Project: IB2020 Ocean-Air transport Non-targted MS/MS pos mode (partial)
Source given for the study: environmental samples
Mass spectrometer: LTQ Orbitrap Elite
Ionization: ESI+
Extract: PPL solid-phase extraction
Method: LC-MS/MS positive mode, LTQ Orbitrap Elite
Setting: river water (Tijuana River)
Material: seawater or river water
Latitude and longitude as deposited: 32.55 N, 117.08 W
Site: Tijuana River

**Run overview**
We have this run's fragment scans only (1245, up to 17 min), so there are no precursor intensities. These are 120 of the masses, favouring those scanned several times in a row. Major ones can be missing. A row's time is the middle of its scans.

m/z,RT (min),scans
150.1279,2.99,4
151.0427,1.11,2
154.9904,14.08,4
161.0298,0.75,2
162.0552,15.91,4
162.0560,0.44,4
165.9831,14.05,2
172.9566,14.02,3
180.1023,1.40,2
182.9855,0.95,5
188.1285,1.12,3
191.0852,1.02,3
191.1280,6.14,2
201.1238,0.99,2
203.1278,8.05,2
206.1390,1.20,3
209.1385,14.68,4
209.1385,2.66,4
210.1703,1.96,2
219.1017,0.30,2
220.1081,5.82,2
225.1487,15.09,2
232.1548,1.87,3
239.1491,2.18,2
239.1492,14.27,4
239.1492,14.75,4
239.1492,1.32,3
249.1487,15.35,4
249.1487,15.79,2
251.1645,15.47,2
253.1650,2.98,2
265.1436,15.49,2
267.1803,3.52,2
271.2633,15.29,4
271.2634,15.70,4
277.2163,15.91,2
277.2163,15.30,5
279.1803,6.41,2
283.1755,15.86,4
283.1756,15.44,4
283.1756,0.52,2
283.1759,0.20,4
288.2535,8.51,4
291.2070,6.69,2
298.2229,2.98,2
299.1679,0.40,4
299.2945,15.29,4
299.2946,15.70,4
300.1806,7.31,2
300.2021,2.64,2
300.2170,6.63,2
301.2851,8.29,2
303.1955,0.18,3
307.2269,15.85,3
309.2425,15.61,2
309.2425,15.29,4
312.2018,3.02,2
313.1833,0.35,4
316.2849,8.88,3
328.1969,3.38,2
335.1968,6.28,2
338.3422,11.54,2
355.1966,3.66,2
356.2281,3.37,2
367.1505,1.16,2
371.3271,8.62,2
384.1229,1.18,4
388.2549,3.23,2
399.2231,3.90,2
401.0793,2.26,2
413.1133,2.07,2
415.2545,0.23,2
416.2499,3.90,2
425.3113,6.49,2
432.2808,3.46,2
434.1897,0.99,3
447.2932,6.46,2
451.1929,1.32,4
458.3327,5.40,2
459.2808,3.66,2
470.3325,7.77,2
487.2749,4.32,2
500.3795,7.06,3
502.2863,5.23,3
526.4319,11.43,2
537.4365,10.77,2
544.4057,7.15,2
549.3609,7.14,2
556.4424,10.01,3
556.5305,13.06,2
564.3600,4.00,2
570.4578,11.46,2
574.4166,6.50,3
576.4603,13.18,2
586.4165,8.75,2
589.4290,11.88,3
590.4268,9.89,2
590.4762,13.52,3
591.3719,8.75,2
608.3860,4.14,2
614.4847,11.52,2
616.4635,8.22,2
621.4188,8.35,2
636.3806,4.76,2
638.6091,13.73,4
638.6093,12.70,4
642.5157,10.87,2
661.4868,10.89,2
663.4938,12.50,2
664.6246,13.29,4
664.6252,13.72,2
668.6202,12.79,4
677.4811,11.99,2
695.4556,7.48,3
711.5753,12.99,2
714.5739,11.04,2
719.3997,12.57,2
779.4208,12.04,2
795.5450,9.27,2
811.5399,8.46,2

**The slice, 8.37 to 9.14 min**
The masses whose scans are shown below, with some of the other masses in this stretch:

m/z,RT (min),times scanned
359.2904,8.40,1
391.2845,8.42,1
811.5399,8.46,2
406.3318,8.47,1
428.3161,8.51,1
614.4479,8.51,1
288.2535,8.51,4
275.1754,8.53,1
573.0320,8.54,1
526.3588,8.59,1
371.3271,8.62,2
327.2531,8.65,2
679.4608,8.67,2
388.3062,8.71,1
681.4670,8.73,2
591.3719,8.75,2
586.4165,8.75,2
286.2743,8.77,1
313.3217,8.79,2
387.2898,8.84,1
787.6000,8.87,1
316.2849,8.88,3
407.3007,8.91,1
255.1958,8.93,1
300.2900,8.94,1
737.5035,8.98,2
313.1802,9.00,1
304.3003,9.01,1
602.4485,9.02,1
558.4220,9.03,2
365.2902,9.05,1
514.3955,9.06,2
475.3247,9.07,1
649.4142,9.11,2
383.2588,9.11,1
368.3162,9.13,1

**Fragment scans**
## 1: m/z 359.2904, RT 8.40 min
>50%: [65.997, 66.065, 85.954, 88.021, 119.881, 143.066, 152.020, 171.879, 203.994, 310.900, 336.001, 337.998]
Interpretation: Best ion formula, uncertain: C19H39N2O4+. A better scan would help confirm this.

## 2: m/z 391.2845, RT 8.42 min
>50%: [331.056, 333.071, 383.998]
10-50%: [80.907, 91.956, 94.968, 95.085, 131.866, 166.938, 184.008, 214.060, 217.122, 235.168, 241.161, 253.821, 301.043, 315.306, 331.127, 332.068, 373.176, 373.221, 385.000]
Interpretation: Best ion formula, uncertain: C24H39O4+.

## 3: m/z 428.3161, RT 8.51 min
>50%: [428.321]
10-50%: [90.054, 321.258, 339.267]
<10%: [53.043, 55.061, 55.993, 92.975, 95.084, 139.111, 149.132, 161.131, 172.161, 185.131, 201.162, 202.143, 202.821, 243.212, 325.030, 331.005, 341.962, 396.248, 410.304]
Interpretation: Neutral losses: H2O to 410.304. Fragments with one fitting formula: 149.132 C11H17+, 139.111 C9H15O+, 90.054 C3H8NO2+.

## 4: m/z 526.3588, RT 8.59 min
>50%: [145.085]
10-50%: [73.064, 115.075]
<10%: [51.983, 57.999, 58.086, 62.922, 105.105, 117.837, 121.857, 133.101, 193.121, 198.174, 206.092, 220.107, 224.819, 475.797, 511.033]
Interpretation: Fragments with one fitting formula: 145.085 C7H13O3+, 115.075 C6H11O2+, 73.064 C4H9O+.

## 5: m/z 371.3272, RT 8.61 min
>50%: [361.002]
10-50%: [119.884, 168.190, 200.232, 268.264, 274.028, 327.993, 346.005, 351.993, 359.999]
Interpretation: Composition C21H43N2O3+; not identified further. A better scan would help confirm this.

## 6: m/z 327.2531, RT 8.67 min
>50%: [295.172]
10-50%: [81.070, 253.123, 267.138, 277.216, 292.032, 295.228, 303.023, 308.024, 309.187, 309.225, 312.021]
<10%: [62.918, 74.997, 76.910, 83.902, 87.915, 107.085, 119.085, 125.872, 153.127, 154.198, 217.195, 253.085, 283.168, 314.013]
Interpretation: Best ion formula, uncertain: C19H35O4+.

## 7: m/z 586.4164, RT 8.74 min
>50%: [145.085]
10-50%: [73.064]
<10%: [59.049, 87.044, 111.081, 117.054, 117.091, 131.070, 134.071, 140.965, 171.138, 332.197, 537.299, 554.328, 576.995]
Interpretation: Likely formula C28H56O11 ([M+NH4]+, ion C28H60NO11+). (p = 0.73).
Assigned peaks: 73.064 = C4H9O+ | 117.054 = C5H9O3+ | 131.070 = C6H11O3+ | 145.085 = C7H13O3+ | 171.138 = C10H19O2+

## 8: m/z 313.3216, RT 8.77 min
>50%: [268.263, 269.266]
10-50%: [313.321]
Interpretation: Best ion formula, uncertain: C19H41N2O+.

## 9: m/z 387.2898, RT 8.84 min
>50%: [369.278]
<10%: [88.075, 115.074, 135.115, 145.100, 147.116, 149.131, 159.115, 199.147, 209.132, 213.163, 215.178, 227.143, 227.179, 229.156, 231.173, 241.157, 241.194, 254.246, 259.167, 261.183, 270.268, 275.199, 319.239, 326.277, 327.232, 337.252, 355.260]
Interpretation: Likely Cholic Acid, Methyl Ester, COC(=O)CCC(C)C1CCC2C3C(O)CC4CC(O)CCC4(C)C3CC(O)C12C or a close isomer (C25H42O5, [M+H-2H2O]+). (p = 0.82). Class: Steroids and steroid derivatives.
Candidates for C25H42O5 [M+H-2H2O]+, with the chance of each: 0.36 Cholic Acid, Methyl Ester, COC(=O)CCC(C)C1CCC2C3C(O)CC4CC(O)CCC4(C)C3CC(O)C12C | 0.64 other
Assigned peaks: 199.147 = C15H19+ | 213.163 = C16H21+ | 227.143 = C16H19O+ | 227.179 = C17H23+ | 241.194 = C18H25+ | 275.199 = C18H27O2+ | 337.252 = C24H33O+ | 369.278 = C25H37O2+ loss of H2O

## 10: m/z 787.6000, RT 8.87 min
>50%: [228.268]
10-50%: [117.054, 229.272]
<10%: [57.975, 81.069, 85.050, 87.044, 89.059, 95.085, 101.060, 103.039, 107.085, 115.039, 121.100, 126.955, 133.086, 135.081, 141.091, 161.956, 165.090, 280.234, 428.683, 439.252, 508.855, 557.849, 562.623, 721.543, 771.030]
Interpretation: Fragments with one fitting formula: 133.086 C6H13O3+, 121.100 C9H13+, 117.054 C5H9O3+, 103.039 C4H7O3+, 101.060 C5H9O2+, 95.085 C7H11+, 81.069 C6H9+.

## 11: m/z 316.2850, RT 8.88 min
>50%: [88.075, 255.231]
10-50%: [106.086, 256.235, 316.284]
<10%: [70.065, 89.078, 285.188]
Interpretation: Likely formula C18H37NO3 ([M+H]+, ion C18H38NO3+). (p = 0.97). Class: Fatty Acyls.
Assigned peaks: 70.065 = C4H8N+ | 88.075 = C4H10NO+ | 106.086 = C4H12NO2+ | 255.231 = C16H31O2+ loss of C2H7NO | 316.284 = C18H38NO3+ (precursor)

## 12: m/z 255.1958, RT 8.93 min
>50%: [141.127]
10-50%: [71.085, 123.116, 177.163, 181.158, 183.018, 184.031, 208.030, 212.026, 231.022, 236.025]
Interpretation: Composition C15H27O3+; not identified further. A better scan would help confirm this. (p = 0.98).
Assigned peaks: 71.085 = C5H11+ | 123.116 = C9H15+ | 141.127 = C9H17O+ | 177.163 = C13H21+ loss of C2H6O3 | 181.158 = C12H21O+ loss of C3H6O2

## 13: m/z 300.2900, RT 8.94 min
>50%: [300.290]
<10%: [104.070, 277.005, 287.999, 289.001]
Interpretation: Likely formula C18H37NO2 ([M+H]+, ion C18H38NO2+). (p = 0.79).
Assigned peaks: 104.070 = C4H10NO2+ | 300.290 = C18H38NO2+ (precursor)

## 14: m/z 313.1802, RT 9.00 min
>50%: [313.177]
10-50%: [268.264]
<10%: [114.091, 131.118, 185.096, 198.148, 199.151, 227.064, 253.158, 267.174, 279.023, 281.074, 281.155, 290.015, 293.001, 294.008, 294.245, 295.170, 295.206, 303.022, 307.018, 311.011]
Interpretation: Best ion formula, uncertain: C20H25O3+.

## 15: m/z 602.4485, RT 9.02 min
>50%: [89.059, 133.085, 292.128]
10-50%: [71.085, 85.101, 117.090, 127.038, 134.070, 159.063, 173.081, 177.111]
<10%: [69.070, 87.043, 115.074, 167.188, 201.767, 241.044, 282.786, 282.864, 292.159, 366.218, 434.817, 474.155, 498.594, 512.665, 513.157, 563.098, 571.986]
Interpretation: Likely formula C29H60O11 ([M+NH4]+, ion C29H64NO11+). (p = 0.84).
Candidates for C29H60O11 [M+NH4]+, with the chance of each: 0.38 CCCCCCCCCOCCOCCOCCOCCOCCOCCOCCOCCOCCOCCO | 0.06 CCCCCCCCCCCCC(OO)OCCOCCOCCOCCOCCOCCOCCOCCO | 0.56 other
Assigned peaks: 69.070 = C5H9+ | 71.085 = C5H11+ | 85.101 = C6H13+ | 87.043 = C4H7O2+ | 89.059 = C4H9O2+ | 115.074 = C6H11O2+ | 117.090 = C6H13O2+ | 127.038 = C6H7O3+ | 133.085 = C6H13O3+ | 173.081 = C8H13O4+ | 177.111 = C8H17O4+

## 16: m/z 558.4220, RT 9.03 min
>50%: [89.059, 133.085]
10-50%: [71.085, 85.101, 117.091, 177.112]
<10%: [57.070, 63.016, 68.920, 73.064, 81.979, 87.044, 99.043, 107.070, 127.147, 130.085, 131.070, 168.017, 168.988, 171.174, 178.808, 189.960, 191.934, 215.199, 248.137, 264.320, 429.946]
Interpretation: Tentatively CCCCCCCCCOCCOCCOCCOCCOCCOCCOCCOCCOCCO (C27H56O10, [M+NH4]+). (p = 0.53).
Candidates for C27H56O10 [M+NH4]+, with the chance of each: 0.53 CCCCCCCCCOCCOCCOCCOCCOCCOCCOCCOCCOCCO | 0.47 other
Assigned peaks: 57.070 = C4H9+ | 71.085 = C5H11+ | 73.064 = C4H9O+ | 85.101 = C6H13+ | 87.044 = C4H7O2+ | 89.059 = C4H9O2+ | 99.043 = C5H7O2+ | 107.070 = C4H11O3+ | 117.091 = C6H13O2+ | 127.147 = C9H19+ | 133.085 = C6H13O3+ | 177.112 = C8H17O4+ | 215.199 = C13H27O2+

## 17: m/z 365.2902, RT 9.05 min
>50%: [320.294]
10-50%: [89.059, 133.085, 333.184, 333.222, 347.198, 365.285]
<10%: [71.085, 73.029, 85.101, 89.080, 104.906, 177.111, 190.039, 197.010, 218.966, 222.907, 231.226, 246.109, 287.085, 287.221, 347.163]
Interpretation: Best ion formula, uncertain: C19H41O6+.

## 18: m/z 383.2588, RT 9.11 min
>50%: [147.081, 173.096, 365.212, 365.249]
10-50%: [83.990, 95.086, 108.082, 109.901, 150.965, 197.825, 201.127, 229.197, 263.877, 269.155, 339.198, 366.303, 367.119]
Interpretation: Best ion formula, uncertain: C25H35O3+.

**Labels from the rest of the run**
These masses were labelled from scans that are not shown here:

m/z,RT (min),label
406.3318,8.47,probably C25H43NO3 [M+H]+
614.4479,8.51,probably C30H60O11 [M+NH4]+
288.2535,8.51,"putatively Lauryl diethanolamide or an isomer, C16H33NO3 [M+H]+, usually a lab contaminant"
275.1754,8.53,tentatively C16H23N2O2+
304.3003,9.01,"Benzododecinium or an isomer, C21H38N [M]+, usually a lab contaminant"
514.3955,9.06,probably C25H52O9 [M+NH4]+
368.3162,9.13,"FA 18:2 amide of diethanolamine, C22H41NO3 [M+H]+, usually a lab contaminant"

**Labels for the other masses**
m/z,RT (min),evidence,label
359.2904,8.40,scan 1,tentatively C19H39N2O4+
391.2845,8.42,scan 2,tentatively C24H39O4+
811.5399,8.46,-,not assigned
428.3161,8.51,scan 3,not assigned
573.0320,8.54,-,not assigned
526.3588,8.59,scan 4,not assigned
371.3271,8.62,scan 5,probably C21H43N2O3+
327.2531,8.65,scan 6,tentatively C19H35O4+
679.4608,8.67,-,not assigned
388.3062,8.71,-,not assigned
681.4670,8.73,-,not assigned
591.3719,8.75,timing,probably [M+Na]+ of the molecule that gives 586.4165 (C28H56O11)
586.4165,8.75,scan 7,probably C28H56O11 [M+NH4]+
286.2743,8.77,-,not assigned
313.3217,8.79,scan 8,tentatively C19H41N2O+
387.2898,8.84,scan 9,"likely Cholic Acid, Methyl Ester or an isomer, C25H42O5 [M+H-2H2O]+"
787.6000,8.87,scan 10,not assigned
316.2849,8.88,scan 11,probably C18H37NO3 [M+H]+
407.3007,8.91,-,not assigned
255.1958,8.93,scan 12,probably C15H27O3+
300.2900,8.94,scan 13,probably C18H37NO2 [M+H]+
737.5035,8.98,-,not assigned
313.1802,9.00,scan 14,tentatively C20H25O3+
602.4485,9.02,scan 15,probably C29H60O11 [M+NH4]+
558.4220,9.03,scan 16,"tentatively CCCCCCCCCOCCOCCOCCOCCOCCOCCOCCOCCOCCO, C27H56O10 [M+NH4]+, usually a lab contaminant"
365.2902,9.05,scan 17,tentatively C19H41O6+
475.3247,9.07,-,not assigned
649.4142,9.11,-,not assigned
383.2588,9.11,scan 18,tentatively C25H35O3+

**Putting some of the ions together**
- At 8.75 min, 2 masses probably come from one molecule, C28H56O11: 586.4165 [M+NH4]+ and 591.3719 [M+Na]+.